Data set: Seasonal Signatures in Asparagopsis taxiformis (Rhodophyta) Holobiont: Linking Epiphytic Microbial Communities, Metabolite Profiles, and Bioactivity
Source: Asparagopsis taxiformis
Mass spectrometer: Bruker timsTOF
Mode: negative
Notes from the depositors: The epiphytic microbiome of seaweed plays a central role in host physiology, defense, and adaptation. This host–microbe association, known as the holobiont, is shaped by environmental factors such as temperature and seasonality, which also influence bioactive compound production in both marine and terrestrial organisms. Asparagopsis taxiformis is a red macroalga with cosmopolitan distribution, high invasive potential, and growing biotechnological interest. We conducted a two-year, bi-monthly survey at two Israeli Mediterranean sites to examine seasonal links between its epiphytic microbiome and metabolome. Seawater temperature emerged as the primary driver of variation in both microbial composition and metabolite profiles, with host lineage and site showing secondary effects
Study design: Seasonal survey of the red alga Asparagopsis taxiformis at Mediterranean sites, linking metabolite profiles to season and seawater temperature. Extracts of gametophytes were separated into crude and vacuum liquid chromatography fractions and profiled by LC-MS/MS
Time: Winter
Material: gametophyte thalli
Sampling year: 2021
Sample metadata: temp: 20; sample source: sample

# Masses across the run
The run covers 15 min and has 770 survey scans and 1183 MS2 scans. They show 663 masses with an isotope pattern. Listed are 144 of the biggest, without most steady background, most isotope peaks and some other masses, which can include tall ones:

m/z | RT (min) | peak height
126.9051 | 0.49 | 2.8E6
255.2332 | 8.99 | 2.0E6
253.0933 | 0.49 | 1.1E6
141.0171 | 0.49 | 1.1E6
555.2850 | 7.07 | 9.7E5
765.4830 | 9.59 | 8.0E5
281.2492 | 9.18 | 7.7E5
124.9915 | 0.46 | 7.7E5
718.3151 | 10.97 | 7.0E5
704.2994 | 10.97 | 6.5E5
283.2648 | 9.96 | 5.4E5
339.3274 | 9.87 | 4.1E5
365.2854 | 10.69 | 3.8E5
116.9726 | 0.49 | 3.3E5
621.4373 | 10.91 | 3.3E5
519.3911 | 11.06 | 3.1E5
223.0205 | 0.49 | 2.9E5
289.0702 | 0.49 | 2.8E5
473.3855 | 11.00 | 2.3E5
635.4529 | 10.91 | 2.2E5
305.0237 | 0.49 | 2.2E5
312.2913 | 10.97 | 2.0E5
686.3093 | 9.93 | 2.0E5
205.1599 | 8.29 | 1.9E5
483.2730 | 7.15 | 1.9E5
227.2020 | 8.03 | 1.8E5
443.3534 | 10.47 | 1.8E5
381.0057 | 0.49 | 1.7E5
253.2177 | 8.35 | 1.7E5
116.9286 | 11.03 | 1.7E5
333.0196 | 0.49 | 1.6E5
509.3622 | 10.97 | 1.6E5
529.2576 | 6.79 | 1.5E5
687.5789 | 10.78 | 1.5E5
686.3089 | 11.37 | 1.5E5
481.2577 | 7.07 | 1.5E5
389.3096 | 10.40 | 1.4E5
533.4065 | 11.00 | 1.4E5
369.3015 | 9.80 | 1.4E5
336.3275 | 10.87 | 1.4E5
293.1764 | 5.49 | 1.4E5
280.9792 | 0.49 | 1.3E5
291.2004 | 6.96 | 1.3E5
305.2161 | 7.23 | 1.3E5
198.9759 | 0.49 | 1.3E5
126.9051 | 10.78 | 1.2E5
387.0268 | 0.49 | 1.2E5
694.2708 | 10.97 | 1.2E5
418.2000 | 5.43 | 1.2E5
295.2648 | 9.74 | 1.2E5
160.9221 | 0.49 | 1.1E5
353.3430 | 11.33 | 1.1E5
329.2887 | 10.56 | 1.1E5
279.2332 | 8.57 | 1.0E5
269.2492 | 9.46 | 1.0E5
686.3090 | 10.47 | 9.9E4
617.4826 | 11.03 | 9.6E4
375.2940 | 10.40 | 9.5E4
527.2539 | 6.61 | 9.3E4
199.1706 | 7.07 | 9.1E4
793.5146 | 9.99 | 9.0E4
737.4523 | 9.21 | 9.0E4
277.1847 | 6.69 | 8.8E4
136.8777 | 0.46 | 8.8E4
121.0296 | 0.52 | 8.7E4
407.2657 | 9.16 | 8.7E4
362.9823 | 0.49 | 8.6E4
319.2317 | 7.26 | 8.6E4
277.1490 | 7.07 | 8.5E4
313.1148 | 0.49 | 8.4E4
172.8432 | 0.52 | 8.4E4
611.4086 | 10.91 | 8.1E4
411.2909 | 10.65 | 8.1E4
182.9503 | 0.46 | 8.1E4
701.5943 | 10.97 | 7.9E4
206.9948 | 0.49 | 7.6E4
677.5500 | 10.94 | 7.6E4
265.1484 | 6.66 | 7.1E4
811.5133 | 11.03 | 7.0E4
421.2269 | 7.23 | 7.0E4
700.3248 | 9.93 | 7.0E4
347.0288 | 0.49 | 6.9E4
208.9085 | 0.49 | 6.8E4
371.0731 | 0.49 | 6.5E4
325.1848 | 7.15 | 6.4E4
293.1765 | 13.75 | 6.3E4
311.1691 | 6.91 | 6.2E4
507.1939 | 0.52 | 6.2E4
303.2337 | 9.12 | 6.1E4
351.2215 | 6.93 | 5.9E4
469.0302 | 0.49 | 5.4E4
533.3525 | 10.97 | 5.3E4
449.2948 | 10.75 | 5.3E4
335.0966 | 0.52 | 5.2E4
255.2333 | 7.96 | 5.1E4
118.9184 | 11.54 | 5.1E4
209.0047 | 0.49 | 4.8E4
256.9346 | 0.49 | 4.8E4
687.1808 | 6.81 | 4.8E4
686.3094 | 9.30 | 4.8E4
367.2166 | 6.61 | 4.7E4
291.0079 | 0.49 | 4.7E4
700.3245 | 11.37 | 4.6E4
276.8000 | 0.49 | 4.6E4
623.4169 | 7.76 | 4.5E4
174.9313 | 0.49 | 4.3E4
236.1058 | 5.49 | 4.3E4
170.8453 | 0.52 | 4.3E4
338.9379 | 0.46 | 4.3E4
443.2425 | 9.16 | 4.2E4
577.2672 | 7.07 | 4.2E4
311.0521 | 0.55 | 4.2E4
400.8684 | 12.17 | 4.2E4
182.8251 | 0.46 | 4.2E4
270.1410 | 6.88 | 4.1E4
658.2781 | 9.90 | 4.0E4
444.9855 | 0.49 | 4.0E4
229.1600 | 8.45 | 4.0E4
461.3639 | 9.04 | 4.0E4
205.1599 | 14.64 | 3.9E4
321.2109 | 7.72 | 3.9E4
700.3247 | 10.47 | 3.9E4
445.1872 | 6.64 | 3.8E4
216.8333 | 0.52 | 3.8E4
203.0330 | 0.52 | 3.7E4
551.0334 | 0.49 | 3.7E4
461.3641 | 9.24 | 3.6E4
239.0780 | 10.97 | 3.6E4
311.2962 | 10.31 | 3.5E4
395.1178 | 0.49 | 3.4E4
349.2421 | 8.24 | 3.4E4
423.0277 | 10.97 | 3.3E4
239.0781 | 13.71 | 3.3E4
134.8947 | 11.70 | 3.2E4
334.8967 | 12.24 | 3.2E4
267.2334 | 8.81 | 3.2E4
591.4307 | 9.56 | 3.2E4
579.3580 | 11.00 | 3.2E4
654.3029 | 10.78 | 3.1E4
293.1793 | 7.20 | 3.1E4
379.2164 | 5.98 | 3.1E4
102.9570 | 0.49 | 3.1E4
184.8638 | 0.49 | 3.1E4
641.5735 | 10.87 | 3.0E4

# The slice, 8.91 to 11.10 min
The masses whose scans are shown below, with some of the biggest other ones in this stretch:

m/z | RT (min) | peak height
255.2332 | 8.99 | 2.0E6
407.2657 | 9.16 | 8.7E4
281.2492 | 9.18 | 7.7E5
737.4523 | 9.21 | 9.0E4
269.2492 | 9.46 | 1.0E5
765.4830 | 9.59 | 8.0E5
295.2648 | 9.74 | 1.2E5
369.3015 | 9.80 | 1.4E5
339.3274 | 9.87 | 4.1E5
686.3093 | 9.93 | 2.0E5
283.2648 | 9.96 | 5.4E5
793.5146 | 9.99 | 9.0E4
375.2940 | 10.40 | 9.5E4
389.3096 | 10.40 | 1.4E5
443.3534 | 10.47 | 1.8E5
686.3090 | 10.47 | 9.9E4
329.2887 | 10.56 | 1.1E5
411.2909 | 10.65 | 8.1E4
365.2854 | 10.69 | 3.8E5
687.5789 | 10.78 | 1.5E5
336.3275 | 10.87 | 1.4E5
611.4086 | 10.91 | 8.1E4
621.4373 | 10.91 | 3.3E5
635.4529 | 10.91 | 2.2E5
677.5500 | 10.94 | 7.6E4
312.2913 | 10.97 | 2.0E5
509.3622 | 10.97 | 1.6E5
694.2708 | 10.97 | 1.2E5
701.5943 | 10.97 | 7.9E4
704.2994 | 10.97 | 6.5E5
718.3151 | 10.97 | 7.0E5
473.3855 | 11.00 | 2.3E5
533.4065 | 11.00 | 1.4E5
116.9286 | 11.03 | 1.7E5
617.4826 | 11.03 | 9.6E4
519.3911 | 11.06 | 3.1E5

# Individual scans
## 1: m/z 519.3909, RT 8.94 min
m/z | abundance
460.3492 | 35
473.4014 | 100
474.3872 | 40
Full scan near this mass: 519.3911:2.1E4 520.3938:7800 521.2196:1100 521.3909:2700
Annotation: Ion formula probably C28H55O8-. This scan alone may not settle the call. Much of the strong signal is not assigned to this ion.

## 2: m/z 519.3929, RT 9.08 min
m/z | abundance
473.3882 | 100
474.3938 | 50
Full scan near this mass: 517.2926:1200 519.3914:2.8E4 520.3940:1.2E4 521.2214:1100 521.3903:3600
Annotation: The ion is C28H55O8-. This scan alone may not settle the call.

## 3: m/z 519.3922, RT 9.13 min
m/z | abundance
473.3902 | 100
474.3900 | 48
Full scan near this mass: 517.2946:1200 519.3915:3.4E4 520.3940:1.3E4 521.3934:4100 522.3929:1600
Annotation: The ion is C28H55O8-. This scan alone may not settle the call.

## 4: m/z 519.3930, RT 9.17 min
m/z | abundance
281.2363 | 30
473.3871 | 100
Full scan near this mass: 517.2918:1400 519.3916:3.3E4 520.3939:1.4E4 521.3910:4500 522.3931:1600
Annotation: The ion is C28H55O8-. This scan alone may not settle the call.

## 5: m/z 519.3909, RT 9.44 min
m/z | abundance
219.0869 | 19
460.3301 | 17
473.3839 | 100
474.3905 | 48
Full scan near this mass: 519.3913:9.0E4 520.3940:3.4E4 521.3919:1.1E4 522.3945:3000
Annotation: Ion formula probably C28H55O8-. This scan alone may not settle the call. Confidence 0.89.
Annotated peaks:
473.3839 C27H53O6- (loss of CH2O2)
219.0869 C9H15O6-

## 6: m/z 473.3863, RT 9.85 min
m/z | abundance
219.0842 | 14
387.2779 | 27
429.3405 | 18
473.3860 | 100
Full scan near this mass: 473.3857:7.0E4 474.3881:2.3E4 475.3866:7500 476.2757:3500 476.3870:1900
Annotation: This mass peaks at the same time as that of scan 1, and together they fit one molecule, C27H54O6, as [M+HCOO]- there and [M-H]- here. So this ion is probably C27H53O6-.

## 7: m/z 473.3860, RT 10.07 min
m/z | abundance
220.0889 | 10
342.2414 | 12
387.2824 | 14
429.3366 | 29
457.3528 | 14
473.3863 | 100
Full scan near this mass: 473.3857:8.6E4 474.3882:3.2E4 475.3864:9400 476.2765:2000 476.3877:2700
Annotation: This mass peaks at the same time as that of scan 1, and together they fit one molecule, C27H54O6, as [M+HCOO]- there and [M-H]- here. The ion is then C27H53O6-.

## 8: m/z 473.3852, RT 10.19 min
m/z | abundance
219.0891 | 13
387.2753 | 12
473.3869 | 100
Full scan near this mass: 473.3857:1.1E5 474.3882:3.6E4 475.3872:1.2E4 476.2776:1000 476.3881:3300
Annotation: This mass peaks at the same time as that of scan 1, and together they fit one molecule, C27H54O6, as [M+HCOO]- there and [M-H]- here. So this ion is probably C27H53O6-.

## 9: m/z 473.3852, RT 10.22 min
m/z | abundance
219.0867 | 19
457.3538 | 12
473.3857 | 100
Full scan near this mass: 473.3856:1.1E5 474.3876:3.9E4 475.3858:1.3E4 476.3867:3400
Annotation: This mass peaks at the same time as that of scan 1, and the two masses fit one molecule, C27H54O6, as [M+HCOO]- there and [M-H]- here. The ion is then C27H53O6-.
Annotated peaks:
473.3857 C27H53O6- (precursor)
457.3538 C26H49O6- (loss of CH4)
219.0867 C9H15O6-

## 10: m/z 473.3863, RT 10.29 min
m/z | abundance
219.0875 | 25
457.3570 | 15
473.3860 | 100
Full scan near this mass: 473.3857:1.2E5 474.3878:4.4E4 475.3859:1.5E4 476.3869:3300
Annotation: This mass peaks at the same time as that of scan 1, and the two masses fit one molecule, C27H54O6, as [M+HCOO]- there and [M-H]- here. So this ion is probably C27H53O6-.
Annotated peaks:
473.3860 C27H53O6- (precursor)
219.0875 C9H15O6-

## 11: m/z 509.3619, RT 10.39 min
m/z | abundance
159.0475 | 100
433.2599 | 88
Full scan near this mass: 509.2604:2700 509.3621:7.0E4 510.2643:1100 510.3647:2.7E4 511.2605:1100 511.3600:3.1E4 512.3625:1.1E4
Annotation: This mass peaks at the same time as that of scan 1, and together they fit one molecule, C27H54O6, as [M+HCOO]- there and [M+Cl]- here. The ion is then C27H54ClO6-.

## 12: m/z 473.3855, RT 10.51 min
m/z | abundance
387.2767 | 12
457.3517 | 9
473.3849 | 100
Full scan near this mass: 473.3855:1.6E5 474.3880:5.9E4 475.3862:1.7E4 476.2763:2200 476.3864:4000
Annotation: This mass peaks at the same time as that of scan 1, and the two masses fit one molecule, C27H54O6, as [M+HCOO]- there and [M-H]- here. That would make the ion C27H53O6-.
Annotated peaks:
473.3849 C27H53O6- (precursor)
387.2767 C21H39O6- (loss of C6H14)

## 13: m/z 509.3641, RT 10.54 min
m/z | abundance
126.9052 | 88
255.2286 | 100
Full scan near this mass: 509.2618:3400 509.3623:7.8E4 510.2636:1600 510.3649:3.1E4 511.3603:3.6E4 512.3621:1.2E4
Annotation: This mass peaks at the same time as that of scan 1, and together they fit one molecule, C27H54O6, as [M+HCOO]- there and [M+Cl]- here. From this scan alone: Ion formula probably C33H49O4-. This scan alone may not settle the call. Much of the strong signal is not assigned to this ion.

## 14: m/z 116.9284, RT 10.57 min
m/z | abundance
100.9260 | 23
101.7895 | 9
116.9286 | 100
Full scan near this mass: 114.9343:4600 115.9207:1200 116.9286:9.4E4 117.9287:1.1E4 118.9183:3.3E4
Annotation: Likely inorganic or metal-containing ion. This scan alone may not settle the call. Confidence 0.78.

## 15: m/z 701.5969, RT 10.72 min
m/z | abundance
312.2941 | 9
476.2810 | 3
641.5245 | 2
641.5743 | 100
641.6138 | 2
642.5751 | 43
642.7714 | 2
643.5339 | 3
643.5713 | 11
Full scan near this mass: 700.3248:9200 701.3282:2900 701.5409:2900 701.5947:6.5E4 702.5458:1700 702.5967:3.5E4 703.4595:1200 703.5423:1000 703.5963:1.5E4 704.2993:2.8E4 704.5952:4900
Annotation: Candidate ion formulas, none certain: C40H82N2O5P- 0.11. Mass differences fit C2H4O2 to 641.5743.

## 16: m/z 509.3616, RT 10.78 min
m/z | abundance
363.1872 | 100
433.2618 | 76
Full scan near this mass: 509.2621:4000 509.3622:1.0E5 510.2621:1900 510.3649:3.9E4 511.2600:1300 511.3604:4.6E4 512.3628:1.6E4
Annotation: This mass peaks at the same time as that of scan 1, and together they fit one molecule, C27H54O6, as [M+HCOO]- there and [M+Cl]- here. That would make the ion C27H54ClO6-.

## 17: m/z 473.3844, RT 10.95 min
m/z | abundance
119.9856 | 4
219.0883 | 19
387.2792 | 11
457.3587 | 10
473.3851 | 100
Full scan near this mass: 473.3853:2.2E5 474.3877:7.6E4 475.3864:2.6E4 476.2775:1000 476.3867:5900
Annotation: This mass peaks at the same time as that of scan 1, and the two masses fit one molecule, C27H54O6, as [M+HCOO]- there and [M-H]- here. That would make the ion C27H53O6-.

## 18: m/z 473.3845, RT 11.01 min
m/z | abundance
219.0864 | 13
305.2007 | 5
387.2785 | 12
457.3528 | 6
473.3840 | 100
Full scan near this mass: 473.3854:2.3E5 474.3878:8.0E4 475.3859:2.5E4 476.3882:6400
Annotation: This mass peaks at the same time as that of scan 1, and together they fit one molecule, C27H54O6, as [M+HCOO]- there and [M-H]- here. The ion is then C27H53O6-.

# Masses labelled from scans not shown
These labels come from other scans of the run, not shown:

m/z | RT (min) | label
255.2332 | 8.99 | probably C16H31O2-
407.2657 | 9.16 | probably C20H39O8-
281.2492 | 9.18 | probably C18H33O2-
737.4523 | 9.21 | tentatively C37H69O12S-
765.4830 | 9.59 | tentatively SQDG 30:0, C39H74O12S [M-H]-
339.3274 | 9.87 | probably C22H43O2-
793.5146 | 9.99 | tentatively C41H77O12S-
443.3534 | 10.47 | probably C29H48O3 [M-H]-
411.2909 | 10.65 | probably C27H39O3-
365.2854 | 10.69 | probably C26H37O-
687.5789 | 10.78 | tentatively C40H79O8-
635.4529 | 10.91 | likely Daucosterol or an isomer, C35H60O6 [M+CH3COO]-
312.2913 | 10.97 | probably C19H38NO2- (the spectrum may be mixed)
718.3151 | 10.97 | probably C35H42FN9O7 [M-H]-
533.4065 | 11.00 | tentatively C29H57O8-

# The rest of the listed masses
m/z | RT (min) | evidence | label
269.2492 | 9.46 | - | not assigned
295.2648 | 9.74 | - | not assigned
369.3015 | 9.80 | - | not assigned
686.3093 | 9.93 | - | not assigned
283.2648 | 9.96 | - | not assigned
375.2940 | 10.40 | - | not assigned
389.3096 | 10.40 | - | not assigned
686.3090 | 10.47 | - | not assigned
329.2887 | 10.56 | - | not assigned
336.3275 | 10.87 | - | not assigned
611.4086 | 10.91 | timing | probably [M+Cl]- of the molecule that gives 635.4529 (likely Daucosterol or an isomer)
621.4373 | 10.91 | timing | probably [M+HCOO]- of the molecule that gives 635.4529 (likely Daucosterol or an isomer)
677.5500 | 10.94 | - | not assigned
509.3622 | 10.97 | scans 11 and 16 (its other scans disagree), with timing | probably [M+Cl]- of the molecule that gives 519.3911 (tentatively C27H54O6)
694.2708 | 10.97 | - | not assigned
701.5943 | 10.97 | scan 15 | not assigned
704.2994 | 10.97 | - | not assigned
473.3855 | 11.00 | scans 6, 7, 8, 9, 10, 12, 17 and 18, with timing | probably [M-H]- of the molecule that gives 519.3911 (tentatively C27H54O6)
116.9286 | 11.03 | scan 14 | probably an inorganic or metal-containing ion
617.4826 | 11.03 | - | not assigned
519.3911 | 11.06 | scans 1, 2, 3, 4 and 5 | tentatively C28H55O8- (the spectrum may be mixed), which with 473.3855 and 509.3622 fits [M+HCOO]- of C27H54O6

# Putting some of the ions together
- At 10.91 min, 3 masses probably come from one molecule, likely Daucosterol or an isomer (C35H60O6): 635.4529 [M+CH3COO]-, 621.4373 [M+HCOO]- and 611.4086 [M+Cl]-.
- At 11.06 min, 3 masses probably come from one molecule, C27H54O6: 519.3911 [M+HCOO]-, 473.3855 [M-H]- and 509.3622 [M+Cl]-.